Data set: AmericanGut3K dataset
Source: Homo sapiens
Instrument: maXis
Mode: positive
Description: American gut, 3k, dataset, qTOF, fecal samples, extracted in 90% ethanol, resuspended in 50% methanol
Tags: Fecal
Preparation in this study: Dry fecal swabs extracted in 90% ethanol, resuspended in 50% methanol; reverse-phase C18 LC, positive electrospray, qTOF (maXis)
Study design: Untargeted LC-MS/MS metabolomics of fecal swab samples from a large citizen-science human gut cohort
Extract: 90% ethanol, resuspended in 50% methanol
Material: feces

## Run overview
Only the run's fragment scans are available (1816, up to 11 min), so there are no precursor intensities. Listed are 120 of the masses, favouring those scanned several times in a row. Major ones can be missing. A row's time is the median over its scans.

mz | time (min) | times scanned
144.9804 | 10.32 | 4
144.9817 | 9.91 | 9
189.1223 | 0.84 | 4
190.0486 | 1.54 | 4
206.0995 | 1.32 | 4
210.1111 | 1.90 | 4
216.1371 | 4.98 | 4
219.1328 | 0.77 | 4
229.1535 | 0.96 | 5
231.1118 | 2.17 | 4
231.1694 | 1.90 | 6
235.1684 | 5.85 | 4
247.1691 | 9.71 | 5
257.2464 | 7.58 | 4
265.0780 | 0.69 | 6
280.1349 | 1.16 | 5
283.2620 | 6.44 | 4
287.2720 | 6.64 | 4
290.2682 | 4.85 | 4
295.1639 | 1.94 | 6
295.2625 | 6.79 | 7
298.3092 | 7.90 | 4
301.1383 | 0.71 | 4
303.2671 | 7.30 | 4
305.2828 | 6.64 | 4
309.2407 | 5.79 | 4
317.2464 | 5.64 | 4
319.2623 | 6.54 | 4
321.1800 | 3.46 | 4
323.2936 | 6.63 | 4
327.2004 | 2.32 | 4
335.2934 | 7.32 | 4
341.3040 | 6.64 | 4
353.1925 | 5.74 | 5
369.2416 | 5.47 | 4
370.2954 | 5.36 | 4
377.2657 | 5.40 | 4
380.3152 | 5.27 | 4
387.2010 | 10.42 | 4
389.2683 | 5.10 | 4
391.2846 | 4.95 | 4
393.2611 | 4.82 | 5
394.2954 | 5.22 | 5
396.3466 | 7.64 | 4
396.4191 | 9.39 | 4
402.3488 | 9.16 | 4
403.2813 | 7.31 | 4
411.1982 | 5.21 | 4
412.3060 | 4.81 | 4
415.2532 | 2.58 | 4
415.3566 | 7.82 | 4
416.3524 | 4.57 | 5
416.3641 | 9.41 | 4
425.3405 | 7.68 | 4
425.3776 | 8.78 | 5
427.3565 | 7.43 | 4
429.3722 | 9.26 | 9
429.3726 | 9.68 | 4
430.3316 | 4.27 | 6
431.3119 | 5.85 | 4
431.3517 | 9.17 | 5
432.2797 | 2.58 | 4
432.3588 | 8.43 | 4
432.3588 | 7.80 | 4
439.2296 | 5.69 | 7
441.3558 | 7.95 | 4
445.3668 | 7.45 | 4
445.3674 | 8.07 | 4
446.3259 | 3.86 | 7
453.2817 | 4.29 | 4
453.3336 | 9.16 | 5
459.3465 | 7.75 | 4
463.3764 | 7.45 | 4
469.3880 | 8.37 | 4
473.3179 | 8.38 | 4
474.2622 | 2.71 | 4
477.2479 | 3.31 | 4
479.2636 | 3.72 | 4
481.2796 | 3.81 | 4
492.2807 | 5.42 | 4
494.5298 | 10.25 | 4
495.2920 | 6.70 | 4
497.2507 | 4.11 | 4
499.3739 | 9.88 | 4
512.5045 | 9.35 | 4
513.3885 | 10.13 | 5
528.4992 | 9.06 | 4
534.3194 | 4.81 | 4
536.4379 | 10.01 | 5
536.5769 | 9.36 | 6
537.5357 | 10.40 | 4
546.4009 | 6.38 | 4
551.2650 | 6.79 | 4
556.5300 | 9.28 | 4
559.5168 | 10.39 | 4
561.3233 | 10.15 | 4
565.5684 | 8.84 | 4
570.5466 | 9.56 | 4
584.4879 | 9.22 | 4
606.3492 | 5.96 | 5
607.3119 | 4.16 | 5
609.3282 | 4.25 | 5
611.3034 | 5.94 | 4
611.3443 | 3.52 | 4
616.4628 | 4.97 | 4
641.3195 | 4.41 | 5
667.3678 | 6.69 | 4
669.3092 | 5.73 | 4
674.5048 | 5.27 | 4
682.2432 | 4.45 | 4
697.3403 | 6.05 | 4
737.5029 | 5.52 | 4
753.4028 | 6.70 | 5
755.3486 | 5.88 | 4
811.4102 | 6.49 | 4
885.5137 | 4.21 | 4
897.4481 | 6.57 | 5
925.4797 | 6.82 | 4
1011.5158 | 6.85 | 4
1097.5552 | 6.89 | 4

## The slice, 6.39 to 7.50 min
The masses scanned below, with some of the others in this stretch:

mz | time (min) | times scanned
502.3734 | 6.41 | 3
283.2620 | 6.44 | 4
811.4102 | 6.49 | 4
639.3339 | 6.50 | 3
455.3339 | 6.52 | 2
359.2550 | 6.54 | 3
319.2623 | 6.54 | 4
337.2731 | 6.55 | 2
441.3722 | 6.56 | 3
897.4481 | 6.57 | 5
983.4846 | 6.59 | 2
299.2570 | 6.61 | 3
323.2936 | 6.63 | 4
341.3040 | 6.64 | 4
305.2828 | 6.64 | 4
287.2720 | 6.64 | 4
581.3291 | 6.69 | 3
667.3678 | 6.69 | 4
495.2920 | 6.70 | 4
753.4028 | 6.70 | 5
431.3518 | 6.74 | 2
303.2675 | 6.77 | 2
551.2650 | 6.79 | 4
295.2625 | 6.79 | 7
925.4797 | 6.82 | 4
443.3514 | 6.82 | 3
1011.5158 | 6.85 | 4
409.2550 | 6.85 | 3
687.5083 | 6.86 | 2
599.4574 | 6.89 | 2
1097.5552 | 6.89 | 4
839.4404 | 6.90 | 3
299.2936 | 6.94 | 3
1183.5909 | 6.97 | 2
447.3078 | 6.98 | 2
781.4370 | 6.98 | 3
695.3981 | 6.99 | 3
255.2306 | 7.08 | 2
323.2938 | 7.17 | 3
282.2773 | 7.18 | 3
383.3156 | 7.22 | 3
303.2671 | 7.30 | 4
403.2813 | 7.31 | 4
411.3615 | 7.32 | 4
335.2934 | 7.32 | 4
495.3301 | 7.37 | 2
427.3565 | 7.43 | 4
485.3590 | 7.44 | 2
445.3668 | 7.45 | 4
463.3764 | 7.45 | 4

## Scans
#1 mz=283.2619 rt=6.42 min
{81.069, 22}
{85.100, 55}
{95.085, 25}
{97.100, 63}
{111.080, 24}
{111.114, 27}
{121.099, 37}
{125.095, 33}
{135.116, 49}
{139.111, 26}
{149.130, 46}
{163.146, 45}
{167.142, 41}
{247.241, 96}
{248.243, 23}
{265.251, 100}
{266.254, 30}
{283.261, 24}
Ion formula C18H35O2+; adduct and structure open.
Peaks: 81.069 C6H9+; 85.100 C6H13+ loss of C12H22O2; 95.085 C7H11+ loss of C11H24O2; 111.080 C7H11O+ loss of C11H24O; 135.116 C10H15+; 139.111 C9H15O+ loss of C9H20O; 167.142 C11H19O+ loss of C7H16O; 247.241 C18H31+ loss of 2 H2O; 265.251 C18H33O+ loss of H2O; 283.261 C18H35O2+ (precursor)

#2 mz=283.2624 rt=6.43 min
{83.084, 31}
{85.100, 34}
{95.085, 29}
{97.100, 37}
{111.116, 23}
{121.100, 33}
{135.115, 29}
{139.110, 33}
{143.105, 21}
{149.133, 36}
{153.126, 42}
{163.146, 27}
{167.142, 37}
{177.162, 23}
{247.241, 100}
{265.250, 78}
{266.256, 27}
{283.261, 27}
Ion formula C18H35O2+; adduct and structure open.
Peaks: 83.084 C6H11+; 95.085 C7H11+ loss of C11H24O2; 97.100 C7H13+ loss of C11H22O2; 111.116 C8H15+ loss of C10H20O2; 121.100 C9H13+; 149.133 C11H17+; 153.126 C10H17O+ loss of C8H18O; 167.142 C11H19O+ loss of C7H16O; 247.241 C18H31+ loss of 2 H2O; 283.261 C18H35O2+ (precursor)

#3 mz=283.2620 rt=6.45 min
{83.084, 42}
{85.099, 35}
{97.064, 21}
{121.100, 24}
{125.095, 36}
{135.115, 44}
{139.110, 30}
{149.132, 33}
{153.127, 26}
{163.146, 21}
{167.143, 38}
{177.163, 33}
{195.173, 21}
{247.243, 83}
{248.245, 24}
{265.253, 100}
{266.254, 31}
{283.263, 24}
Ion formula C18H35O2+; adduct and structure open.
Peaks: 97.064 C6H9O+ loss of C12H26O; 121.100 C9H13+; 125.095 C8H13O+ loss of C10H22O; 149.132 C11H17+; 153.127 C10H17O+ loss of C8H18O; 167.143 C11H19O+ loss of C7H16O; 195.173 C13H23O+ loss of C5H12O; 247.243 C18H31+ loss of 2 H2O; 265.253 C18H33O+ loss of H2O; 283.263 C18H35O2+ (precursor)

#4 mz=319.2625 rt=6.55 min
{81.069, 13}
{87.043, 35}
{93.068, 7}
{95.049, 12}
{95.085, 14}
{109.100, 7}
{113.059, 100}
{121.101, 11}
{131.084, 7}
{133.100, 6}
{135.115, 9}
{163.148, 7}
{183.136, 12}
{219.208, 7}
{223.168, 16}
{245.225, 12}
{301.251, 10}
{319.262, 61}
Ion formula C21H35O2+; adduct and structure open.
Peaks: 81.069 C6H9+; 87.043 C4H7O2+; 95.049 C6H7O+; 95.085 C7H11+; 113.059 C6H9O2+; 121.101 C9H13+ loss of C12H22O2; 133.100 C10H13+ loss of C11H22O2; 135.115 C10H15+ loss of C11H20O2; 163.148 C12H19+ loss of C9H16O2; 223.168 C14H23O2+ loss of C7H12; 245.225 C18H29+ loss of C3H6O2; 301.251 C21H33O+ loss of H2O; 319.262 C21H35O2+ (precursor)

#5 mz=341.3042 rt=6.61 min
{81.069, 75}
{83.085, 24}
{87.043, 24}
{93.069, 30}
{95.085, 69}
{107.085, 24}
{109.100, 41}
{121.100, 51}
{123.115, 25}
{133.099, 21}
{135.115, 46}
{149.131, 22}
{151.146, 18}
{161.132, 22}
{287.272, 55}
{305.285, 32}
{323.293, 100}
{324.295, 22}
C21H41O3+; most likely C21H40O3 as [M+H]+. No structure assigned.
Peaks: 81.069 C6H9+; 83.085 C6H11+; 87.043 C4H7O2+; 93.069 C7H9+; 95.085 C7H11+; 107.085 C8H11+; 149.131 C11H17+; 161.132 C12H17+; 287.272 C21H35+ loss of 3 H2O; 323.293 C21H39O2+ loss of H2O
Chance of each structure for C21H40O3 [M+H]+: henicosa-12,15-diene-1,2,4-triol, CCCCCC=CCC=CCCCCCCCC(O)CC(O)CO (0.27); henicosa-12,15-diene-1,2,3-triol, CCCCCC=CCC=CCCCCCCCCC(O)C(O)CO (0.05); something else (0.68)

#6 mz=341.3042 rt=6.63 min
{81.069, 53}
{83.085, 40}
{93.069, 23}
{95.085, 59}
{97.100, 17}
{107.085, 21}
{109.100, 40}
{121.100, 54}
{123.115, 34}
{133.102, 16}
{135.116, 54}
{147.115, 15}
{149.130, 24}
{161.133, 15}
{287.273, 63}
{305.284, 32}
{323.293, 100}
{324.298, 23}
C21H41O3+; most likely C21H40O3 as [M+H]+. No structure assigned.
Peaks: 81.069 C6H9+; 83.085 C6H11+; 93.069 C7H9+; 95.085 C7H11+; 97.100 C7H13+; 107.085 C8H11+; 109.100 C8H13+; 135.116 C10H15+; 161.133 C12H17+; 287.273 C21H35+ loss of 3 H2O; 305.284 C21H37O+ loss of 2 H2O; 323.293 C21H39O2+ loss of H2O
Chance of each structure for C21H40O3 [M+H]+: henicosa-12,15-diene-1,2,4-triol, CCCCCC=CCC=CCCCCCCCC(O)CC(O)CO (0.27); henicosa-12,15-diene-1,2,3-triol, CCCCCC=CCC=CCCCCCCCCC(O)C(O)CO (0.05); something else (0.68)

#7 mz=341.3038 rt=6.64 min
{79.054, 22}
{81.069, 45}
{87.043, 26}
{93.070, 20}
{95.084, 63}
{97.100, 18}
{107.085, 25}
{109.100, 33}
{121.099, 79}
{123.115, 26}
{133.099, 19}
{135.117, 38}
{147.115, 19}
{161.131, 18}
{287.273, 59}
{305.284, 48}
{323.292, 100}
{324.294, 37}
C21H41O3+; most likely C21H40O3 as [M+H]+. No structure assigned.
Peaks: 79.054 C6H7+; 81.069 C6H9+; 93.070 C7H9+; 95.084 C7H11+; 97.100 C7H13+; 107.085 C8H11+; 135.117 C10H15+; 161.131 C12H17+; 287.273 C21H35+ loss of 3 H2O; 305.284 C21H37O+ loss of 2 H2O; 323.292 C21H39O2+ loss of H2O
Chance of each structure for C21H40O3 [M+H]+: henicosa-12,15-diene-1,2,4-triol, CCCCCC=CCC=CCCCCCCCC(O)CC(O)CO (0.27); henicosa-12,15-diene-1,2,3-triol, CCCCCC=CCC=CCCCCCCCCC(O)C(O)CO (0.05); something else (0.68)

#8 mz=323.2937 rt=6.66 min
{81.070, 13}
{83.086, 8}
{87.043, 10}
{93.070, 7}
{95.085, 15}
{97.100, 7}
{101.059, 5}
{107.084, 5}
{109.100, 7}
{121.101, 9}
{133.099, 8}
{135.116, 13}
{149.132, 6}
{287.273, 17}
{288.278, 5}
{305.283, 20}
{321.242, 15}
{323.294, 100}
Appears at about the same time as scan 5, and the two masses fit one molecule, C21H40O3, as [M+H]+ there and [M+H-H2O]+ here. That would make the ion C21H39O2+.
Peaks: 81.070 C6H9+; 83.086 C6H11+; 87.043 C4H7O2+; 93.070 C7H9+; 95.085 C7H11+; 101.059 C5H9O2+; 109.100 C8H13+; 121.101 C9H13+; 135.116 C10H15+ loss of C11H24O2; 149.132 C11H17+ loss of C10H22O2; 287.273 C21H35+ loss of 2 H2O; 305.283 C21H37O+ loss of H2O; 323.294 C21H39O2+ (precursor)

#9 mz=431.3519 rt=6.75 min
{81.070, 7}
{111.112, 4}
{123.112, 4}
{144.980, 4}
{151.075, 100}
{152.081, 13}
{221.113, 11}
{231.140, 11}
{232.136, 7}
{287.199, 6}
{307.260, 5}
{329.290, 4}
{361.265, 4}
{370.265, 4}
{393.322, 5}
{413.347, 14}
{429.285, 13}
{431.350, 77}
Ion formula C28H47O3+; adduct and structure open.
Peaks: 81.070 C6H9+; 151.075 C9H11O2+; 287.199 C19H27O2+ loss of C9H20O; 431.350 C28H47O3+ (precursor)

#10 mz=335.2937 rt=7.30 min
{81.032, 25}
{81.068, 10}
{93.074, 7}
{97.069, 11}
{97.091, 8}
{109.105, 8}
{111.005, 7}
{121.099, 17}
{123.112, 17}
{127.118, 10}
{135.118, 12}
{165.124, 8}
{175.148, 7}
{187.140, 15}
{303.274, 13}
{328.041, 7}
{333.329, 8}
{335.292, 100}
Best ion formula, uncertain: C22H39O2+.

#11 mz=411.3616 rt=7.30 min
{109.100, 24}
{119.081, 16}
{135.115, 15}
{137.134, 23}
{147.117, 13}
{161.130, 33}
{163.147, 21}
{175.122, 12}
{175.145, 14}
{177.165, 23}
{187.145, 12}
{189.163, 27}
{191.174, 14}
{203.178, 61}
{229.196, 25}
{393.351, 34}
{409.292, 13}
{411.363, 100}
Ion formula C29H47O+; adduct and structure open. A better scan would help confirm this.

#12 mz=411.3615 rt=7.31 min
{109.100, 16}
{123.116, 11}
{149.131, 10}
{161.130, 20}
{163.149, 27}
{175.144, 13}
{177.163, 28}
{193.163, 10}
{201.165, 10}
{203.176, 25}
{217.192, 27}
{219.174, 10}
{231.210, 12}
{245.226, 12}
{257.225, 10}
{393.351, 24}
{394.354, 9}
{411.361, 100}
C29H47O+; most likely C29H46O as [M+H]+. No structure assigned.

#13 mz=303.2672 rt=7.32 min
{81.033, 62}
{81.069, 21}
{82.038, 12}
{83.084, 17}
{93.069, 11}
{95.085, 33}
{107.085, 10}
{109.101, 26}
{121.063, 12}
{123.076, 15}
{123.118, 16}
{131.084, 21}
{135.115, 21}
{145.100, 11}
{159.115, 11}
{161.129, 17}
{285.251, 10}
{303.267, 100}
Best ion formula, uncertain: C21H35O+.
Peaks: 81.033 C5H5O+; 81.069 C6H9+; 83.084 C6H11+; 93.069 C7H9+; 95.085 C7H11+; 107.085 C8H11+ loss of C13H24O; 109.101 C8H13+ loss of C13H22O; 145.100 C11H13+ loss of C10H22O; 303.267 C21H35O+ (precursor)
Chance of each structure for C21H34O [M+H]+: CC12CCC(O)CC1=CCC1C2CCC2(C)C1CCC2(C)C (0.10); CCC12CCC(O)CC1=CCC1C2CCC2(C)C(C)CCC12 (0.07); 3beta-Hydroxypregn-5-ene, CCC1CCC2C3CC=C4CC(O)CCC4(C)C3CCC12C (0.03); something else (0.80)

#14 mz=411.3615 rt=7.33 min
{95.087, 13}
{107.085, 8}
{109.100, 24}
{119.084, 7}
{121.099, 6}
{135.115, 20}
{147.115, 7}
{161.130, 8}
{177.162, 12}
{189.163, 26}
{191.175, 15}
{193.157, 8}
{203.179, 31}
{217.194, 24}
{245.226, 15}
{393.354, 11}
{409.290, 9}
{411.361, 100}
Ion formula C29H47O+; adduct and structure open. A better scan would help confirm this.

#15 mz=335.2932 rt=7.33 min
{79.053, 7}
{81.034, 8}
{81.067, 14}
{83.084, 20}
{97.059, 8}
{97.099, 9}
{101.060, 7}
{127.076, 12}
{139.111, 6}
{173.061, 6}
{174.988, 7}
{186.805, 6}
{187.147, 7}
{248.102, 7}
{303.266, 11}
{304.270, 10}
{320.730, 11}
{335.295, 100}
Best ion formula, uncertain: C22H39O2+. A better scan would help confirm this.

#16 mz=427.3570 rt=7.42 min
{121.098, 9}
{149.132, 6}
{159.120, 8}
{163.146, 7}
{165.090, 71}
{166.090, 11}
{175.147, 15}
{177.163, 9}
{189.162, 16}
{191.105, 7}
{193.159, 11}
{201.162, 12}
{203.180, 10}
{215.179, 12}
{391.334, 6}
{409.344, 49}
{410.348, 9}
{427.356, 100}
Ion formula C29H47O2+; adduct and structure open.
Peaks: 149.132 C11H17+; 165.090 C10H13O2+; 175.147 C13H19+; 177.163 C13H21+; 189.162 C14H21+; 191.105 C12H15O2+; 193.159 C13H21O+; 203.180 C15H23+; 215.179 C16H23+; 391.334 C29H43+ loss of 2 H2O; 409.344 C29H45O+ loss of H2O; 427.356 C29H47O2+ (precursor)

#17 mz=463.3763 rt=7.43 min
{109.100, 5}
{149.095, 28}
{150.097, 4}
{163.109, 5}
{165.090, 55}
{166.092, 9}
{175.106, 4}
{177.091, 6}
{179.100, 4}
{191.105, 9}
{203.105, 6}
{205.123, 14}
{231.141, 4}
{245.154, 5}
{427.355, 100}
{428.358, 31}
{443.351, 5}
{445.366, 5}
Tentatively Cc1c(C)c2c(c(C)c1O)CCC(C)(CCCC(C)CCCC(C)(O)CCCC(C)(C)O)O2 or a related isomer (C29H50O4, [M+H]+). Class: Prenol lipids.
Peaks: 109.100 C8H13+; 149.095 C10H13O+; 165.090 C10H13O2+; 177.091 C11H13O2+; 191.105 C12H15O2+; 203.105 C13H15O2+; 245.154 C16H21O2+; 427.355 C29H47O2+ loss of 2 H2O; 445.366 C29H49O3+ loss of H2O
Chance of each structure for C29H50O4 [M+H]+: Cc1c(C)c2c(c(C)c1O)CCC(C)(CCCC(C)CCCC(C)(O)CCCC(C)(C)O)O2 (0.37); CC1=C(C)C(=O)C(CCC(C)(O)CCCC(C)CCCC(C)CCCC(C)(C)O)=C(C)C1=O (0.10); Cc1c(C)c2c(c(C)c1O)CCC(C)(CCCC(C)CC(O)CC(C)CCCC(C)(C)O)O2 (0.09); Cc1c(C)c2c(c(C)c1O)CC(O)C(C)(CCCC(C)CCCC(C)CCCC(C)CO)O2 (in silico) (0.04); something else (0.40)

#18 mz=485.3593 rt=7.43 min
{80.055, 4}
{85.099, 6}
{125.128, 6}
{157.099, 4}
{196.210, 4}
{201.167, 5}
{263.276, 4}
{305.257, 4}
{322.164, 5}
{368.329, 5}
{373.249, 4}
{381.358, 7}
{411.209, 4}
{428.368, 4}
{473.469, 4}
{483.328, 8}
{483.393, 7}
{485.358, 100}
Appears at about the same time as scan 17, and the two masses fit one molecule, C29H50O4, as [M+H]+ there and [M+Na]+ here. Without that clue: Best ion formula, uncertain: C31H49O4+. A better scan would help confirm this.

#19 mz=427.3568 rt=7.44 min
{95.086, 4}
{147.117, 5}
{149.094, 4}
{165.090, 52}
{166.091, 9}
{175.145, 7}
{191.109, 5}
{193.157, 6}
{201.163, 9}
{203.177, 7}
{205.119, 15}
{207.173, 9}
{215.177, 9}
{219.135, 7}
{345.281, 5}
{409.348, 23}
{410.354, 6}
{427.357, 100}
Appears at about the same time as scan 17, and the two masses fit one molecule, C29H50O4, as [M+H]+ there and [M+H-2H2O]+ here. The ion is then C29H47O2+.

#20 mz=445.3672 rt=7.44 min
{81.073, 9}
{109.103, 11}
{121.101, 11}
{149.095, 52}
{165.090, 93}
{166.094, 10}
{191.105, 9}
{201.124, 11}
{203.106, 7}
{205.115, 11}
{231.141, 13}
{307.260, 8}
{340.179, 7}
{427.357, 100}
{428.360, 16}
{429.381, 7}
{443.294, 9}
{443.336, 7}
Appears at about the same time as scan 17, and the two masses fit one molecule, C29H50O4, as [M+H]+ there and [M+H-H2O]+ here. That would make the ion C29H49O3+.
Peaks: 121.101 C9H13+; 149.095 C10H13O+; 165.090 C10H13O2+; 191.105 C12H15O2+; 203.106 C13H15O2+; 427.357 C29H47O2+ loss of H2O

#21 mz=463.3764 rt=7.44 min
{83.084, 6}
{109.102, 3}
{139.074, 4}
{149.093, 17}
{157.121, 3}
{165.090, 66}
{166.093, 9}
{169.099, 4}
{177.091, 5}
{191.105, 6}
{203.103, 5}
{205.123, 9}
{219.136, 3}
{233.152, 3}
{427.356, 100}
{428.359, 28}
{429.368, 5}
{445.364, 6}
Ion formula C29H51O4+; adduct and structure open. A better scan would help confirm this.
Peaks: 165.090 C10H13O2+; 177.091 C11H13O2+; 191.105 C12H15O2+; 205.123 C13H17O2+; 427.356 C29H47O2+ loss of 2 H2O

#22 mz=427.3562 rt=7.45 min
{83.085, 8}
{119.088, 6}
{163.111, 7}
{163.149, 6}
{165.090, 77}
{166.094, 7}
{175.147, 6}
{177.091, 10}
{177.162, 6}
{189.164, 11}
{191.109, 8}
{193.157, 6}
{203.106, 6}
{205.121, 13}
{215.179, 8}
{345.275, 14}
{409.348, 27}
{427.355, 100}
Appears at about the same time as scan 17, and together they fit one molecule, C29H50O4, as [M+H]+ there and [M+H-2H2O]+ here. The ion is then C29H47O2+.
Peaks: 83.085 C6H11+; 163.111 C11H15O+; 165.090 C10H13O2+; 175.147 C13H19+; 177.091 C11H13O2+; 177.162 C13H21+; 189.164 C14H21+; 203.106 C13H15O2+; 205.121 C13H17O2+; 215.179 C16H23+; 409.348 C29H45O+ loss of H2O; 427.355 C29H47O2+ (precursor)

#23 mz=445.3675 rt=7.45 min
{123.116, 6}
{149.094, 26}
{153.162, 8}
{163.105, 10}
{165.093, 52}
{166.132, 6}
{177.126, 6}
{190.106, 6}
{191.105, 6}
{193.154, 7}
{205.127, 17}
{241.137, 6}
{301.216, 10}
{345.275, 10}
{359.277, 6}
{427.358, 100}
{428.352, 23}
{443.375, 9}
Appears at about the same time as scan 17, and together they fit one molecule, C29H50O4, as [M+H]+ there and [M+H-H2O]+ here. So this ion is probably C29H49O3+.

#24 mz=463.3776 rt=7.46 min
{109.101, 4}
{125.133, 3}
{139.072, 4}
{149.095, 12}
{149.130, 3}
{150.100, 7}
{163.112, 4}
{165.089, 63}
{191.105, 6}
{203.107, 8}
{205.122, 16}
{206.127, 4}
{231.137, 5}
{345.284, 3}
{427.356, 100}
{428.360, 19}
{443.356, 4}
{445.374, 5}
Tentatively Cc1c(C)c2c(c(C)c1O)CCC(C)(CCCC(C)CCCC(C)(O)CCCC(C)(C)O)O2 or a related isomer (C29H50O4, [M+H]+). Class: Prenol lipids.
Peaks: 149.095 C10H13O+; 163.112 C11H15O+; 191.105 C12H15O2+; 203.107 C13H15O2+; 205.122 C13H17O2+; 231.137 C15H19O2+; 427.356 C29H47O2+ loss of 2 H2O
Chance of each structure for C29H50O4 [M+H]+: Cc1c(C)c2c(c(C)c1O)CCC(C)(CCCC(C)CCCC(C)(O)CCCC(C)(C)O)O2 (0.37); CC1=C(C)C(=O)C(CCC(C)(O)CCCC(C)CCCC(C)CCCC(C)(C)O)=C(C)C1=O (0.10); Cc1c(C)c2c(c(C)c1O)CCC(C)(CCCC(C)CC(O)CC(C)CCCC(C)(C)O)O2 (0.09); Cc1c(C)c2c(c(C)c1O)CC(O)C(C)(CCCC(C)CCCC(C)CCCC(C)CO)O2 (in silico) (0.04); something else (0.40)

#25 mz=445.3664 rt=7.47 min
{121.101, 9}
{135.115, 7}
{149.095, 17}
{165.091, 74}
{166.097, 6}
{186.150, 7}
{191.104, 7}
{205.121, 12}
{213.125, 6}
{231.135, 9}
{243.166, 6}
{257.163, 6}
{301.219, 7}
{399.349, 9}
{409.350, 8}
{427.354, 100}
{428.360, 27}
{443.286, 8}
Elutes with scan 17, and the two masses fit one molecule, C29H50O4, as [M+H]+ there and [M+H-H2O]+ here. So this ion is probably C29H49O3+.
Peaks: 121.101 C9H13+; 149.095 C10H13O+; 165.091 C10H13O2+; 205.121 C13H17O2+; 427.354 C29H47O2+ loss of H2O

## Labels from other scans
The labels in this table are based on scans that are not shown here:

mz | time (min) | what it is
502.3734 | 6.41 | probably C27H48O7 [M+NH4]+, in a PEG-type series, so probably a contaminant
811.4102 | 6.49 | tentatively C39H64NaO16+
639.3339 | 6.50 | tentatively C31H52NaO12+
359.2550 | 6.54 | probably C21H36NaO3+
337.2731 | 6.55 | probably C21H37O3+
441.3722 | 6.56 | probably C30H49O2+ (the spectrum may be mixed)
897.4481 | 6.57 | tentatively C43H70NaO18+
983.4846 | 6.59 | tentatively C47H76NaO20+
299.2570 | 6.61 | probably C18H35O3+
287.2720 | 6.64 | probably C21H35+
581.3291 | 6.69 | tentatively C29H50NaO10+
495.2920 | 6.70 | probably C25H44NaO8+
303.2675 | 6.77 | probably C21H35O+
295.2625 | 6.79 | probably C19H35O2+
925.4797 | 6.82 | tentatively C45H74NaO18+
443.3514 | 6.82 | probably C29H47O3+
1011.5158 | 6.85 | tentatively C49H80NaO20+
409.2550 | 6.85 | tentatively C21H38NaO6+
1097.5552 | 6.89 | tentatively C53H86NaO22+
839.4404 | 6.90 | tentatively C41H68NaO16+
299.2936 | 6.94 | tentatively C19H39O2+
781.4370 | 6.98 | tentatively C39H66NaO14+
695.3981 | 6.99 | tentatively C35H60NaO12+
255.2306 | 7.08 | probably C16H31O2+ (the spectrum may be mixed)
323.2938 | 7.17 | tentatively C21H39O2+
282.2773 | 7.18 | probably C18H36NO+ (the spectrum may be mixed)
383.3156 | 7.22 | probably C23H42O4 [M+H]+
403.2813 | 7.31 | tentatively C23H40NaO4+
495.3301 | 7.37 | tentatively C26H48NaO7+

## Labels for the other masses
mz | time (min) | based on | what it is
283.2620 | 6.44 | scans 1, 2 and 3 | C18H35O2+
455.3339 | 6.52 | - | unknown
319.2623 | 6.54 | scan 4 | C21H35O2+
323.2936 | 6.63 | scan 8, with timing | probably [M+H-H2O]+ of the molecule that gives 341.3040 (C21H40O3)
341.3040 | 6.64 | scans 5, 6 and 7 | probably C21H40O3 [M+H]+
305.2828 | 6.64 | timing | probably [M+H-2H2O]+ of the molecule that gives 341.3040 (C21H40O3)
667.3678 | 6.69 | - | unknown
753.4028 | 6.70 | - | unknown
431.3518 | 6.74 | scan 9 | C28H47O3+
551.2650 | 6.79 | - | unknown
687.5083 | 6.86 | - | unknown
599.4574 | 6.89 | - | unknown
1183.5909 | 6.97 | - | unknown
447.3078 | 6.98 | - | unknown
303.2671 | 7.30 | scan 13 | tentatively C21H35O+
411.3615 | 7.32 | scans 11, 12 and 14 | probably C29H46O [M+H]+
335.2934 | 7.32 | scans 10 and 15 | tentatively C22H39O2+
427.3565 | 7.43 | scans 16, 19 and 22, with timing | probably [M+H-2H2O]+ of the molecule that gives 463.3764 (C29H50O4)
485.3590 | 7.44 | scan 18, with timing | tentatively C31H49O4+, though it may just be [M+Na]+ of the molecule that gives 463.3764 (C29H50O4)
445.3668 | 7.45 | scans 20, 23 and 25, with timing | probably [M+H-H2O]+ of the molecule that gives 463.3764 (C29H50O4)
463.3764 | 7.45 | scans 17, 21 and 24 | tentatively Cc1c(C)c2c(c(C)c1O)CCC(C)(CCCC(C)CCCC(C)(O)CCCC(C)(C)O)O2 or an isomer, C29H50O4 [M+H]+

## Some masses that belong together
- At 6.64 min, 3 masses probably come from one molecule, C21H40O3: 341.3040 [M+H]+, 323.2936 [M+H-H2O]+ and 305.2828 [M+H-2H2O]+.
- At 7.45 min, 3 masses probably come from one molecule, tentatively Cc1c(C)c2c(c(C)c1O)CCC(C)(CCCC(C)CCCC(C)(O)CCCC(C)(C)O)O2 or an isomer (C29H50O4): 463.3764 [M+H]+, 445.3668 [M+H-H2O]+ and 427.3565 [M+H-2H2O]+.